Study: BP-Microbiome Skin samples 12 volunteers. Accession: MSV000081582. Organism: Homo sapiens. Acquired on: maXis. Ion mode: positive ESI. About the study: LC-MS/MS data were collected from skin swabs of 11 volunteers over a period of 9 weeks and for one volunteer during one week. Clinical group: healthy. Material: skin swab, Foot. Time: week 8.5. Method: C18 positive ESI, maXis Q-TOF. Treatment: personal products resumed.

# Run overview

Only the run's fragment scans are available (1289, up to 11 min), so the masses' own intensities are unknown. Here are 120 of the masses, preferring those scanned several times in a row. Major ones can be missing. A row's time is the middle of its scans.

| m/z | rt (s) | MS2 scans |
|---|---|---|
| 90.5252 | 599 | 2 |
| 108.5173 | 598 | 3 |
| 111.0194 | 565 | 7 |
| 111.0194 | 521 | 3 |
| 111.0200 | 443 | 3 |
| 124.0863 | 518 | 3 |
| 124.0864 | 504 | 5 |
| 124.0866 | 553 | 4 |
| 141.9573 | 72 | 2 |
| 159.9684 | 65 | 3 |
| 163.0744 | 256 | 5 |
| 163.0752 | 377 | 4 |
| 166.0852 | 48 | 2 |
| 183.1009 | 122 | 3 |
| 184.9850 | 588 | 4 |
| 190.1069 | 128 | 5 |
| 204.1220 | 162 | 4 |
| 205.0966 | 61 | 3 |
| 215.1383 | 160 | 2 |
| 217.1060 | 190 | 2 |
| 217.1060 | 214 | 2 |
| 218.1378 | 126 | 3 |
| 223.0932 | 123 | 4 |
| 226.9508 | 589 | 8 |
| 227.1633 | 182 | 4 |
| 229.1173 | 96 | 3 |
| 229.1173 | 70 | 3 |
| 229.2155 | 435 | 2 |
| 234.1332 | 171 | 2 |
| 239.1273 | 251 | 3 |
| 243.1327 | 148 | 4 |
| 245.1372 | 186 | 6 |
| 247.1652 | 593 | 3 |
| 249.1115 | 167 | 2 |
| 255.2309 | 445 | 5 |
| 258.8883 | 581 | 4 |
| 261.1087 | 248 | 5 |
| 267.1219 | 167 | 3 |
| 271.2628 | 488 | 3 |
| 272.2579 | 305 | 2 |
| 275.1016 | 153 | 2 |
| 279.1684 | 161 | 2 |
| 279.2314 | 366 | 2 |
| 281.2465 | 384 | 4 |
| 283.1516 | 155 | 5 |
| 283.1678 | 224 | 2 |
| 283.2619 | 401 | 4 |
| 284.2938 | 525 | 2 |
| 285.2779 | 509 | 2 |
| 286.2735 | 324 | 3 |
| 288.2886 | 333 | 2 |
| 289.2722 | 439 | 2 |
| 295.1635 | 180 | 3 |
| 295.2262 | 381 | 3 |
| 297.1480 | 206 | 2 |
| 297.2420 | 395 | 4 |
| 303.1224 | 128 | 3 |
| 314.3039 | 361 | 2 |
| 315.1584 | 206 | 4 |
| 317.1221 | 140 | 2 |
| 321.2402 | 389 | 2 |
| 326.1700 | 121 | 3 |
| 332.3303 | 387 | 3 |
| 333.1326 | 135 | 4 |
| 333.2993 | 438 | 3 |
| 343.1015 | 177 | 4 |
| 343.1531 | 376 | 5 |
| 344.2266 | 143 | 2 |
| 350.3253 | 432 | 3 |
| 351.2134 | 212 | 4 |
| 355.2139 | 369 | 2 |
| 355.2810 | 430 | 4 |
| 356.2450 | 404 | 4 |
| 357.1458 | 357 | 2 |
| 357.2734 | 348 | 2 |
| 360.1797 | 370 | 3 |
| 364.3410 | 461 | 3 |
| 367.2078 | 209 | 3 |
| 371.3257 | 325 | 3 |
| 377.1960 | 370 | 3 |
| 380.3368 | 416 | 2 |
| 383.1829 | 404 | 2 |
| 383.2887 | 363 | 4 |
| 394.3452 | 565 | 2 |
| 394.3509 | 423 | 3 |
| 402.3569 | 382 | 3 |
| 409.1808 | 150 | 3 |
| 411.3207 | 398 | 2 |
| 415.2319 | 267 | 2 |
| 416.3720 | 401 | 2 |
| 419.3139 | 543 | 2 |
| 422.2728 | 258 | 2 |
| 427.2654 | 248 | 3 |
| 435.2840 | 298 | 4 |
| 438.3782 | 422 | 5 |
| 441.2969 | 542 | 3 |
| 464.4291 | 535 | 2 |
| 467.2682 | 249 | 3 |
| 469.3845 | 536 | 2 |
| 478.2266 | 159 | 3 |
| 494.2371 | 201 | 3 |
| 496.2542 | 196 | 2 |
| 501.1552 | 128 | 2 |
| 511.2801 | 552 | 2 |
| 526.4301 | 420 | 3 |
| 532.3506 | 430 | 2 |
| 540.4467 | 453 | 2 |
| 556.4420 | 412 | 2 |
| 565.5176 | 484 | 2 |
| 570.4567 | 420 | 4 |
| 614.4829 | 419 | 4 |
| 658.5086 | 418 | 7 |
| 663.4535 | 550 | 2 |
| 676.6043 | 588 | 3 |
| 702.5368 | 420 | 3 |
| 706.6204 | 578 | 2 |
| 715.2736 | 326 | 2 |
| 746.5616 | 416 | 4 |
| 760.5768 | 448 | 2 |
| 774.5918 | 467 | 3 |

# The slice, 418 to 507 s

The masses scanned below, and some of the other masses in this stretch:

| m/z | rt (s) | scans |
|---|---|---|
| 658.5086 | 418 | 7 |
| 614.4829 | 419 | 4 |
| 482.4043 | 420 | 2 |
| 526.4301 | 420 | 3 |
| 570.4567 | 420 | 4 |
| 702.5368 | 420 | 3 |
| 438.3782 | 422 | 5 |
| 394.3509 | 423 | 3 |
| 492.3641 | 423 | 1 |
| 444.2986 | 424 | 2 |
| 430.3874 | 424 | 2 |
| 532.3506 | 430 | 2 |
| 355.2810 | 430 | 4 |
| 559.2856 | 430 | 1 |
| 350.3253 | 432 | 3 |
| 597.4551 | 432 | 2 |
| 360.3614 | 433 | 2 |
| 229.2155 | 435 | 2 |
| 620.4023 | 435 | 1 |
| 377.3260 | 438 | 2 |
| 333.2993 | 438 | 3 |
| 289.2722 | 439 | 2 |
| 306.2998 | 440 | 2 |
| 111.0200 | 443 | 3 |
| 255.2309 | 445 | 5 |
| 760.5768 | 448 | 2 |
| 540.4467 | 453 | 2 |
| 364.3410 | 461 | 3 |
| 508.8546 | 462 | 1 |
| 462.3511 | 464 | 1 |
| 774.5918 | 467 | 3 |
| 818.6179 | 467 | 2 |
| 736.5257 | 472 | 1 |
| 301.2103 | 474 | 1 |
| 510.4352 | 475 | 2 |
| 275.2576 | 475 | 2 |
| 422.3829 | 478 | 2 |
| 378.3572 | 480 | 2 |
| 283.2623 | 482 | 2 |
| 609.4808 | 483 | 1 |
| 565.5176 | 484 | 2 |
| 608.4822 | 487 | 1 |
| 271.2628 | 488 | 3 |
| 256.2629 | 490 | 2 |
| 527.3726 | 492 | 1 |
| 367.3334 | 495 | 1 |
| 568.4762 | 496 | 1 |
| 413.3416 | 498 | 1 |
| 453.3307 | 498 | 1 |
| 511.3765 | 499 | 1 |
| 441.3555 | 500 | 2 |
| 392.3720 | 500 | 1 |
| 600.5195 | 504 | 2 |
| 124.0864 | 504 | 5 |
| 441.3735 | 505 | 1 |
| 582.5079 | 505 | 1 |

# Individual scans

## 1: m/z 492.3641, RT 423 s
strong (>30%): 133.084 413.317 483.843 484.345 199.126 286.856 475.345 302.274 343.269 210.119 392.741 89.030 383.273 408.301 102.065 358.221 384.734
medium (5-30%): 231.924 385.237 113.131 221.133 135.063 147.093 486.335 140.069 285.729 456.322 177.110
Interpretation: Fragments with one fitting formula: 113.131 C8H17+, 102.065 C3H8N3O+.

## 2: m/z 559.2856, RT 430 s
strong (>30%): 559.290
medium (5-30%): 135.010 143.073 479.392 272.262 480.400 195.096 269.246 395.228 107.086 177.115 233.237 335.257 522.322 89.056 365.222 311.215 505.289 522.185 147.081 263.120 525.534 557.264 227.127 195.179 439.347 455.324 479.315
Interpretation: Mass differences fit HPO3 to 479.315. Fragments with one fitting formula: 107.086 C8H11+.

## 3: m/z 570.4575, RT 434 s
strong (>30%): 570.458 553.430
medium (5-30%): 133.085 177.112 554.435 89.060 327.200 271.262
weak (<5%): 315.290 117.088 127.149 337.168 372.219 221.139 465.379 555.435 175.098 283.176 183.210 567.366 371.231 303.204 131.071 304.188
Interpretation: C29H64NO9+; most likely C29H60O9 as [M+NH4]+. No structure assigned. Confidence 0.92. Class: Organooxygen compounds.
Structure candidates for C29H60O9 [M+NH4]+, most likely first: CCCCCCCCCCCCCOCCOCCOCCOCCOCCOCCOCCOCCO, p=0.33; CC(C)CCCCCCCCCCOCCOCCOCCOCCOCCOCCOCCOCCO, p=0.07; not listed, p=0.60
Fragment ions: m/z 89.060 C4H9O2+; m/z 127.149 C9H19+; m/z 131.071 C6H11O3+; m/z 133.085 C6H13O3+; m/z 177.112 C8H17O4+; m/z 183.210 C13H27+; m/z 221.139 C10H21O5+; m/z 271.262 C17H35O2+; m/z 283.176 C12H27O7+; m/z 327.200 C14H31O8+; m/z 372.219 C15H34NO9+; m/z 465.379 C25H53O7+; m/z 553.430 C29H61O9+ (NH3 lost); m/z 570.458 C29H64NO9+ precursor

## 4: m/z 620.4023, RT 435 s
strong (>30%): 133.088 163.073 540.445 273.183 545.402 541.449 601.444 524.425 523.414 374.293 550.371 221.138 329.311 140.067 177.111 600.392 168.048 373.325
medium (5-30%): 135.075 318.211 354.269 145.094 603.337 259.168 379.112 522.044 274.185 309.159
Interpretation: Tentative composition C28H62NO11S+. This ion alone may not settle the call.

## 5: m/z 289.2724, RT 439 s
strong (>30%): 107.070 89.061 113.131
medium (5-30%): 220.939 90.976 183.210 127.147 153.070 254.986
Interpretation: C17H37O3+; most likely C17H36O3 as [M+H]+. No structure assigned. Confidence 0.93.
Structure candidates for C17H36O3 [M+H]+, most likely first: 2-(2-tridecoxyethoxy)ethanol, CCCCCCCCCCCCCOCCOCCO, p=0.39; 2-[2-(11-methyldodecoxy)ethoxy]ethanol, CC(C)CCCCCCCCCCOCCOCCO, p=0.04; not listed, p=0.57
Fragment ions: m/z 107.070 C4H11O3+; m/z 113.131 C8H17+; m/z 127.147 C9H19+; m/z 183.210 C13H27+

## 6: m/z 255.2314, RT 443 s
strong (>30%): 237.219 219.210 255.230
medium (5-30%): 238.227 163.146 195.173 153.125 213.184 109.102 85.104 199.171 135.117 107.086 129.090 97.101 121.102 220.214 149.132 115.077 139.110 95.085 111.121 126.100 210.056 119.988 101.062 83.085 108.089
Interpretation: The ion is C16H31O2+. Confidence 1.00.
Structure candidates for C16H30O2 [M+H]+, most likely first: 5-hexadecanolide, CCCCCCCCCCCC1CCCC(=O)O1, p=0.13; not listed, p=0.87
Fragment ions: m/z 83.085 C6H11+; m/z 95.085 C7H11+; m/z 97.101 C7H13+; m/z 107.086 C8H11+; m/z 109.102 C8H13+; m/z 121.102 C9H13+; m/z 129.090 C7H13O2+; m/z 135.117 C10H15+; m/z 195.173 C13H23O+ (C3H8O lost); m/z 213.184 C13H25O2+ (C3H6 lost); m/z 219.210 C16H27+ (2 H2O lost); m/z 237.219 C16H29O+ (H2O lost); m/z 255.230 C16H31O2+ precursor

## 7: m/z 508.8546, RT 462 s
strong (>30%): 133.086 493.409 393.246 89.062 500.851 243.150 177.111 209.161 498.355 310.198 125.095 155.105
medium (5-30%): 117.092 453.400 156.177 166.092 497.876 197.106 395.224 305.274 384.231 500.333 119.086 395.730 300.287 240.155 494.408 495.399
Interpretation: Fragments with one fitting formula: 119.086 C9H11+, 117.092 C6H13O2+.

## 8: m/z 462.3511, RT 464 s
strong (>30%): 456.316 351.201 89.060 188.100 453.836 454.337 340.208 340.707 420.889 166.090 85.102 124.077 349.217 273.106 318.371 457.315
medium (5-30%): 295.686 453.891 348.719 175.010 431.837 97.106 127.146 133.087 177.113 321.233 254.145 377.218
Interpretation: Fragments with one fitting formula: 124.077 C7H10NO+, 89.060 C4H9O2+, 85.102 C6H13+.

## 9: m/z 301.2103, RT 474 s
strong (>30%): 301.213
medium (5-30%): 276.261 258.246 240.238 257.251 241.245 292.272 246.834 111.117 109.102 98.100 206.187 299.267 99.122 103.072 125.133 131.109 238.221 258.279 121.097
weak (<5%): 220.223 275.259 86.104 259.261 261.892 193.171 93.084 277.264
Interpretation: Fragments with one fitting formula: 125.133 C9H17+, 111.117 C8H15+, 109.102 C8H13+.

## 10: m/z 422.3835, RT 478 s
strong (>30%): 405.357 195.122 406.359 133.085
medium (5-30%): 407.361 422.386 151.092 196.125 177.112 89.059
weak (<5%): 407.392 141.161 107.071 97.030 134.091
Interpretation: C23H52NO5+; most likely C23H48O5 as [M+NH4]+. No structure assigned. Confidence 0.95. Class: Organooxygen compounds.
Structure candidates for C23H48O5 [M+NH4]+, most likely first: 2-[2-[2-(2-pentadecoxyethoxy)ethoxy]ethoxy]ethanol, CCCCCCCCCCCCCCCOCCOCCOCCOCCO, p=0.46; CC(C)CCCC(C)CCCC(C)CCOCCOCCOCCOCCO, p=0.03; not listed, p=0.51
Fragment ions: m/z 97.030 C5H5O2+; m/z 107.071 C4H11O3+; m/z 195.122 C8H19O5+; m/z 405.357 C23H49O5+ (NH3 lost); m/z 422.386 C23H52NO5+ precursor

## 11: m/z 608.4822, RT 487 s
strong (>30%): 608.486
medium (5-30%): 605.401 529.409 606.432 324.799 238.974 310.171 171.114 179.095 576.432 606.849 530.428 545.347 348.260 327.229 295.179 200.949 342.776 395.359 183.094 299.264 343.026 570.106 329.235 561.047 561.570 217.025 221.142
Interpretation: Tentative composition C34H67NNaO6+. This ion alone may not settle the call.

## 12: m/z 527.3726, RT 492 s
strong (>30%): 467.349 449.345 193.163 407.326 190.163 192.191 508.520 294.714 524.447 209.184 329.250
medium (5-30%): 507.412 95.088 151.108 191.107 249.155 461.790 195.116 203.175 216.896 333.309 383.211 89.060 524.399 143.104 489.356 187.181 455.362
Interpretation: Tentative composition C33H51O5+. Some main peaks are unassigned, so the spectrum may be mixed.

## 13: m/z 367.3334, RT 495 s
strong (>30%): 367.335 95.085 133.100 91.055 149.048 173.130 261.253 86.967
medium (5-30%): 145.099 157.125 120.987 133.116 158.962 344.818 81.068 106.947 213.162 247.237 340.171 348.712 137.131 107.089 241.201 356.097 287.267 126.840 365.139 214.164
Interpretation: Tentative composition C27H43+. This scan alone may not settle the call. Some main peaks are unassigned, so the spectrum may be mixed.

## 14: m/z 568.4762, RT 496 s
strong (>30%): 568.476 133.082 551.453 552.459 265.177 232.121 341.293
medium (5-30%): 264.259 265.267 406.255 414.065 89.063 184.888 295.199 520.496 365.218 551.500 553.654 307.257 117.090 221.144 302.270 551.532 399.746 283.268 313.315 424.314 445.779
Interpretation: The ion is C30H66NO8+. This scan alone may not settle the call. Some main peaks are unassigned, so the spectrum may be mixed.

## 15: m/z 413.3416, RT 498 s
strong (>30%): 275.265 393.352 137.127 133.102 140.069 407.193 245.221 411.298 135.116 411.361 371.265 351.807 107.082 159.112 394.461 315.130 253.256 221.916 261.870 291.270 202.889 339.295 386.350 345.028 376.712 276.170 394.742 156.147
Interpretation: Fragments with one fitting formula: 133.102 C10H13+.

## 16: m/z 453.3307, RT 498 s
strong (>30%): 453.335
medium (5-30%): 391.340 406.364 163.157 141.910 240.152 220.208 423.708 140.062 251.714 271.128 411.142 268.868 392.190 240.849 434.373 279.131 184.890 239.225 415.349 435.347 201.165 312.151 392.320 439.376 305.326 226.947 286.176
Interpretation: Tentative composition C28H46NaO3+. This ion alone may not settle the call. Some main peaks are unassigned, so the spectrum may be mixed.

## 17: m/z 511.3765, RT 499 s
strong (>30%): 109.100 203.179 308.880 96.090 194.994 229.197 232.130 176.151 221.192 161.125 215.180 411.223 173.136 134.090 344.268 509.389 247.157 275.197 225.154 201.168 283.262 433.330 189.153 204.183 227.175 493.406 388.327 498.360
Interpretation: Tentative composition C33H51O4+. This scan alone may not settle the call. Some main peaks are unassigned, so the spectrum may be mixed.

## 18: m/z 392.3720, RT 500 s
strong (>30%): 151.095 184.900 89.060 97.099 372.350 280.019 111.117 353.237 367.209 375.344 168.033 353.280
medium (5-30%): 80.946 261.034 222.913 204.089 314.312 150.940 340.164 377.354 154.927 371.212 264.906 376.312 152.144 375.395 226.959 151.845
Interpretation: Tentative composition C22H50NO4+. This scan alone may not settle the call. Some main peaks are unassigned, so the spectrum may be mixed.

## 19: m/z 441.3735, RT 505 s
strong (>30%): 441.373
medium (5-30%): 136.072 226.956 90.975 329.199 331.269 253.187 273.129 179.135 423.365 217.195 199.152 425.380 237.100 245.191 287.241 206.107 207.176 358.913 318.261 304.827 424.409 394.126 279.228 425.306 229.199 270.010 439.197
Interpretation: Tentative composition C30H49O2+.

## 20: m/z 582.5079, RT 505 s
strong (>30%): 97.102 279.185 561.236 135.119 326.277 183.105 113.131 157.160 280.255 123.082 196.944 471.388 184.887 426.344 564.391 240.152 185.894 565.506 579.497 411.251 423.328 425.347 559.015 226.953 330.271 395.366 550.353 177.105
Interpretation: Fragments with one fitting formula: 157.160 C10H21O+, 113.131 C8H17+, 97.102 C7H13+.

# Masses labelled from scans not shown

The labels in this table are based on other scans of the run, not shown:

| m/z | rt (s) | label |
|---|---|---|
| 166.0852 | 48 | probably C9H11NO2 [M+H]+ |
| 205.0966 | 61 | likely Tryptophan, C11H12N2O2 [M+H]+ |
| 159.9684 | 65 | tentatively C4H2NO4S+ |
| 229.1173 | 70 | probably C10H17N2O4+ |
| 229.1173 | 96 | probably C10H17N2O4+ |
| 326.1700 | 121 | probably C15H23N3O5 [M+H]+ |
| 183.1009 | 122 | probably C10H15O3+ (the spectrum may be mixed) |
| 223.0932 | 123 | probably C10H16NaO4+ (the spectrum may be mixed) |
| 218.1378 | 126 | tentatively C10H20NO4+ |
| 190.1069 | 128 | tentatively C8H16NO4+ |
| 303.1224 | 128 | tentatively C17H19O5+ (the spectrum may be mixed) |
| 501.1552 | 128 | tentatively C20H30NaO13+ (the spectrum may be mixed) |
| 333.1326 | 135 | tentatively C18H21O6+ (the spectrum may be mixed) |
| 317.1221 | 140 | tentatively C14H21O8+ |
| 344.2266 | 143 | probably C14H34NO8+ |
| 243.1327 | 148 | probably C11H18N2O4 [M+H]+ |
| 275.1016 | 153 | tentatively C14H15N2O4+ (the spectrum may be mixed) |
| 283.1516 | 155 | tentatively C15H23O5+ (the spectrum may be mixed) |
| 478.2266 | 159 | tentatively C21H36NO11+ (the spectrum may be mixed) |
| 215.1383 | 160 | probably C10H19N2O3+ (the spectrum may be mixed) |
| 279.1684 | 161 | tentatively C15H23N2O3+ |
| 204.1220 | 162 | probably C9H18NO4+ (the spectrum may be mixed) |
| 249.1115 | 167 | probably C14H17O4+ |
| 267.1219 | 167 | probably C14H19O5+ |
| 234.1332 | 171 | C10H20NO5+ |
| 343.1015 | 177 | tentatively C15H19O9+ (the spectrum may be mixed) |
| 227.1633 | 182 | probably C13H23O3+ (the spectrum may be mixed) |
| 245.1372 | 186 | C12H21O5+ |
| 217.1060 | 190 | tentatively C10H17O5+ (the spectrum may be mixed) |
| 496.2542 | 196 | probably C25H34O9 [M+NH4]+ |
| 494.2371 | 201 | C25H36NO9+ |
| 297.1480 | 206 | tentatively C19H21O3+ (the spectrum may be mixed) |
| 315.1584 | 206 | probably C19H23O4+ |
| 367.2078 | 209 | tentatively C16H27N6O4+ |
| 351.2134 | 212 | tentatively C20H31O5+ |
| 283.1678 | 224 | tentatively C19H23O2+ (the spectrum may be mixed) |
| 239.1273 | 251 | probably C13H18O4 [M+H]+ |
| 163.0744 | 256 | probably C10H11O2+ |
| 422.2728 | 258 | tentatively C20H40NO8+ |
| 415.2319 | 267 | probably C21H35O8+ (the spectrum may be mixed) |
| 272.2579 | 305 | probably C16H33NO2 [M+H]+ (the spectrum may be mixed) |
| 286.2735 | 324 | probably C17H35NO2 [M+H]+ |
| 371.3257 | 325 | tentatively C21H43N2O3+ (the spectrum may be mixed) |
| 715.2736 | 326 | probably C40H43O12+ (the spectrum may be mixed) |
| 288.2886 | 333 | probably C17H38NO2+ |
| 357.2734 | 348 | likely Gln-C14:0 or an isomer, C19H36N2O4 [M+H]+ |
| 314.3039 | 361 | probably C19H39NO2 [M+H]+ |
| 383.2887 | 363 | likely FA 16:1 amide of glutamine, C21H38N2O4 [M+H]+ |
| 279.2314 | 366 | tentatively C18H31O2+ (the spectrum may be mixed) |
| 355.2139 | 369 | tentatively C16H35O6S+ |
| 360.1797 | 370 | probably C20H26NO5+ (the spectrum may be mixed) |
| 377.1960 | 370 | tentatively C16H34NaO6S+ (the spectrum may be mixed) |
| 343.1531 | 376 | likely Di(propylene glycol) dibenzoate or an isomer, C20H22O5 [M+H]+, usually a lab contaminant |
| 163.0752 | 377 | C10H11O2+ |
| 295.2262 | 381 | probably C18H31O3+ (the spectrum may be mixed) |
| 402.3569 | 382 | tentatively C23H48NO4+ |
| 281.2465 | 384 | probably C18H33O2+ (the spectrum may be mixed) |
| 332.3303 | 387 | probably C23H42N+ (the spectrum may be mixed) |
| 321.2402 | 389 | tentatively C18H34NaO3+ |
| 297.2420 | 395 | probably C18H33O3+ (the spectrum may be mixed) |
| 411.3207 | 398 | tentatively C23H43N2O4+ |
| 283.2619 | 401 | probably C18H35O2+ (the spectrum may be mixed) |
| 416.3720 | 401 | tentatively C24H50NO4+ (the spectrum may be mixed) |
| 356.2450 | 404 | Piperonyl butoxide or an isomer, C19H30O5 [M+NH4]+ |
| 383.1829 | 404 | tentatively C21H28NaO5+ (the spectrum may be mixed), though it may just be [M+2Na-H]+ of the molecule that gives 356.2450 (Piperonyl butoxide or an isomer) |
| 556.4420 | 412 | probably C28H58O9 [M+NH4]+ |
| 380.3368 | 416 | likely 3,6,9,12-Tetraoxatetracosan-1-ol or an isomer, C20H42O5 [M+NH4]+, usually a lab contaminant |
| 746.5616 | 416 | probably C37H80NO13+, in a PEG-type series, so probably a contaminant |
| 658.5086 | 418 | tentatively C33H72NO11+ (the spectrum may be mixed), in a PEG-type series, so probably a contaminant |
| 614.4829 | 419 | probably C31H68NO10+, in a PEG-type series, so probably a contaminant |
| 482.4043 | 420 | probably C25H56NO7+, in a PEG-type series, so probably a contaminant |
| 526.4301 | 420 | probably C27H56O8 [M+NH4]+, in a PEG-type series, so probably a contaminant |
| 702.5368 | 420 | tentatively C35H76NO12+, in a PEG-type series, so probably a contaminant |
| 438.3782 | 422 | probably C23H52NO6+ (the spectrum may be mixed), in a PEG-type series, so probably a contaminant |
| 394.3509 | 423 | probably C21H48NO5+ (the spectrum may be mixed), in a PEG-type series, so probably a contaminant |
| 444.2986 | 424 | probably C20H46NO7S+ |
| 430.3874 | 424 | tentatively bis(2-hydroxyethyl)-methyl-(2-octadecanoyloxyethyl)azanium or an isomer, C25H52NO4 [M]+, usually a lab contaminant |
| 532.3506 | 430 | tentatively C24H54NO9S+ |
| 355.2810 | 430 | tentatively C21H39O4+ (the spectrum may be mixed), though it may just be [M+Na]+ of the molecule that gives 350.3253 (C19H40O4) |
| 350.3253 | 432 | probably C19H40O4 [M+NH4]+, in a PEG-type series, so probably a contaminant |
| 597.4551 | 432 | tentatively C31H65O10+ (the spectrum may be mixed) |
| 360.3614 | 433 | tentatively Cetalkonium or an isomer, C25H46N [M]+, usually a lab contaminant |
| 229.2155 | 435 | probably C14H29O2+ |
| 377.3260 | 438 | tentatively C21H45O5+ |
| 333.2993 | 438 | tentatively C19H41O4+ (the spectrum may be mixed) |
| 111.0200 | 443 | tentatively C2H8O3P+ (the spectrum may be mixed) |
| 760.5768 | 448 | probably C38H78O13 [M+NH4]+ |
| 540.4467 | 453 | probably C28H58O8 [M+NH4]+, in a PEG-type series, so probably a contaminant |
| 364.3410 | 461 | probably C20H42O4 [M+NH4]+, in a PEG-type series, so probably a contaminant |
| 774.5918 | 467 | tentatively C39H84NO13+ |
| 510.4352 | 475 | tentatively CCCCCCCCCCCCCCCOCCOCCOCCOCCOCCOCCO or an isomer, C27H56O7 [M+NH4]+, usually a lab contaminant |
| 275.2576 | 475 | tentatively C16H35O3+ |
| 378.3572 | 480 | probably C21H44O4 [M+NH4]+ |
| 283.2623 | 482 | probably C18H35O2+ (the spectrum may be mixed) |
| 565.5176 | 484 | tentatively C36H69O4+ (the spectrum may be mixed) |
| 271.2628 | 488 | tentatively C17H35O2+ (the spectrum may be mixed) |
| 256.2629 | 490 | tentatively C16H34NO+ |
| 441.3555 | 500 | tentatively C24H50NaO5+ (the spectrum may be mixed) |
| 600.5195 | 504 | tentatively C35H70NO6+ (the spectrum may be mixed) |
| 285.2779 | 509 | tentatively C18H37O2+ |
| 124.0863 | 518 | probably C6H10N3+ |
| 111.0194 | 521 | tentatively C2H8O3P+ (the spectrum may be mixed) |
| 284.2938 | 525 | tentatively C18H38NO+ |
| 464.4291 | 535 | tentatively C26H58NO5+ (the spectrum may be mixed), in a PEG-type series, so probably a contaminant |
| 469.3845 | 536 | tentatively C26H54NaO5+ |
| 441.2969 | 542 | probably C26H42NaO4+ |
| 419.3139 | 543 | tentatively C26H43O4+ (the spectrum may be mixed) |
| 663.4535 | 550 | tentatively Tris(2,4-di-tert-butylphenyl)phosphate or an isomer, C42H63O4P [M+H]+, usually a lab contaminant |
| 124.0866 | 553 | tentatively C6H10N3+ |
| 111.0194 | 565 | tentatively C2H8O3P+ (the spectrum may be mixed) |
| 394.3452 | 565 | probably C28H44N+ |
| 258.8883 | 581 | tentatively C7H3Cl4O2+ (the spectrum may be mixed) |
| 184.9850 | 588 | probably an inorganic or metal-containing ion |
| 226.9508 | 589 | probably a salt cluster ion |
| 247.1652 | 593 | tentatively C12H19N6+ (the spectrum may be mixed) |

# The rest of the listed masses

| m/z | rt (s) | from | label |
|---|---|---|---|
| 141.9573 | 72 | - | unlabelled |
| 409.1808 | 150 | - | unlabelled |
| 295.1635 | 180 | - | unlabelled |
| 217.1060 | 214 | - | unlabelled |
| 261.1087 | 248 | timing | probably [M+Na]+ of the molecule that gives 239.1273 (C13H18O4) |
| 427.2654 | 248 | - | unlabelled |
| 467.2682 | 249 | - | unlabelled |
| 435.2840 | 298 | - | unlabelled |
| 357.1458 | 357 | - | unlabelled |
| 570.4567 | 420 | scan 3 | probably C29H60O9 [M+NH4]+, in a PEG-type series, so probably a contaminant |
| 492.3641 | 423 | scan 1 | unlabelled |
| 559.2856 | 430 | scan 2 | unlabelled |
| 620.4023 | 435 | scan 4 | tentatively C28H62NO11S+ |
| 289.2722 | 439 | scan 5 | probably C17H36O3 [M+H]+ |
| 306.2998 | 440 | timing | probably [M+NH4]+ of the molecule that gives 289.2722 (C17H36O3) |
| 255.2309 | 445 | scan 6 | C16H31O2+ |
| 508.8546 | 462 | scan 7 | unlabelled |
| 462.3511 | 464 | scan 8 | unlabelled |
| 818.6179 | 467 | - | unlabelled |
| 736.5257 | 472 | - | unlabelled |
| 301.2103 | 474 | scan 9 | unlabelled |
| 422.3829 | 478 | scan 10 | probably C23H48O5 [M+NH4]+ |
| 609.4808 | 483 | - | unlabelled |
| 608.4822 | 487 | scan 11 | tentatively C34H67NNaO6+ |
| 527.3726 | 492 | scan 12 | tentatively C33H51O5+ (the spectrum may be mixed) |
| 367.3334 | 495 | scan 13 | tentatively C27H43+ (the spectrum may be mixed) |
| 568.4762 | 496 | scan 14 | probably C30H66NO8+ (the spectrum may be mixed) |
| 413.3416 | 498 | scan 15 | unlabelled |
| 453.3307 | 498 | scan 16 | tentatively C28H46NaO3+ (the spectrum may be mixed) |
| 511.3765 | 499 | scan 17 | tentatively C33H51O4+ (the spectrum may be mixed) |
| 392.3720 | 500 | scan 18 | tentatively C22H50NO4+ (the spectrum may be mixed) |
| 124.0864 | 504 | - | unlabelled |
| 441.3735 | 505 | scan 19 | tentatively C30H49O2+ |
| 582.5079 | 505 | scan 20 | unlabelled |
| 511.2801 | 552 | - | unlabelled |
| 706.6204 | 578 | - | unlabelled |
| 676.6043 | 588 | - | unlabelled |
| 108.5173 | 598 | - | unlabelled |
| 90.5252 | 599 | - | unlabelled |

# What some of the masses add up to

- At 251 s, 2 masses probably come from one molecule, C13H18O4: 239.1273 [M+H]+ and 261.1087 [M+Na]+.
- At 439 s, 2 masses probably come from one molecule, C17H36O3: 289.2722 [M+H]+ and 306.2998 [M+NH4]+.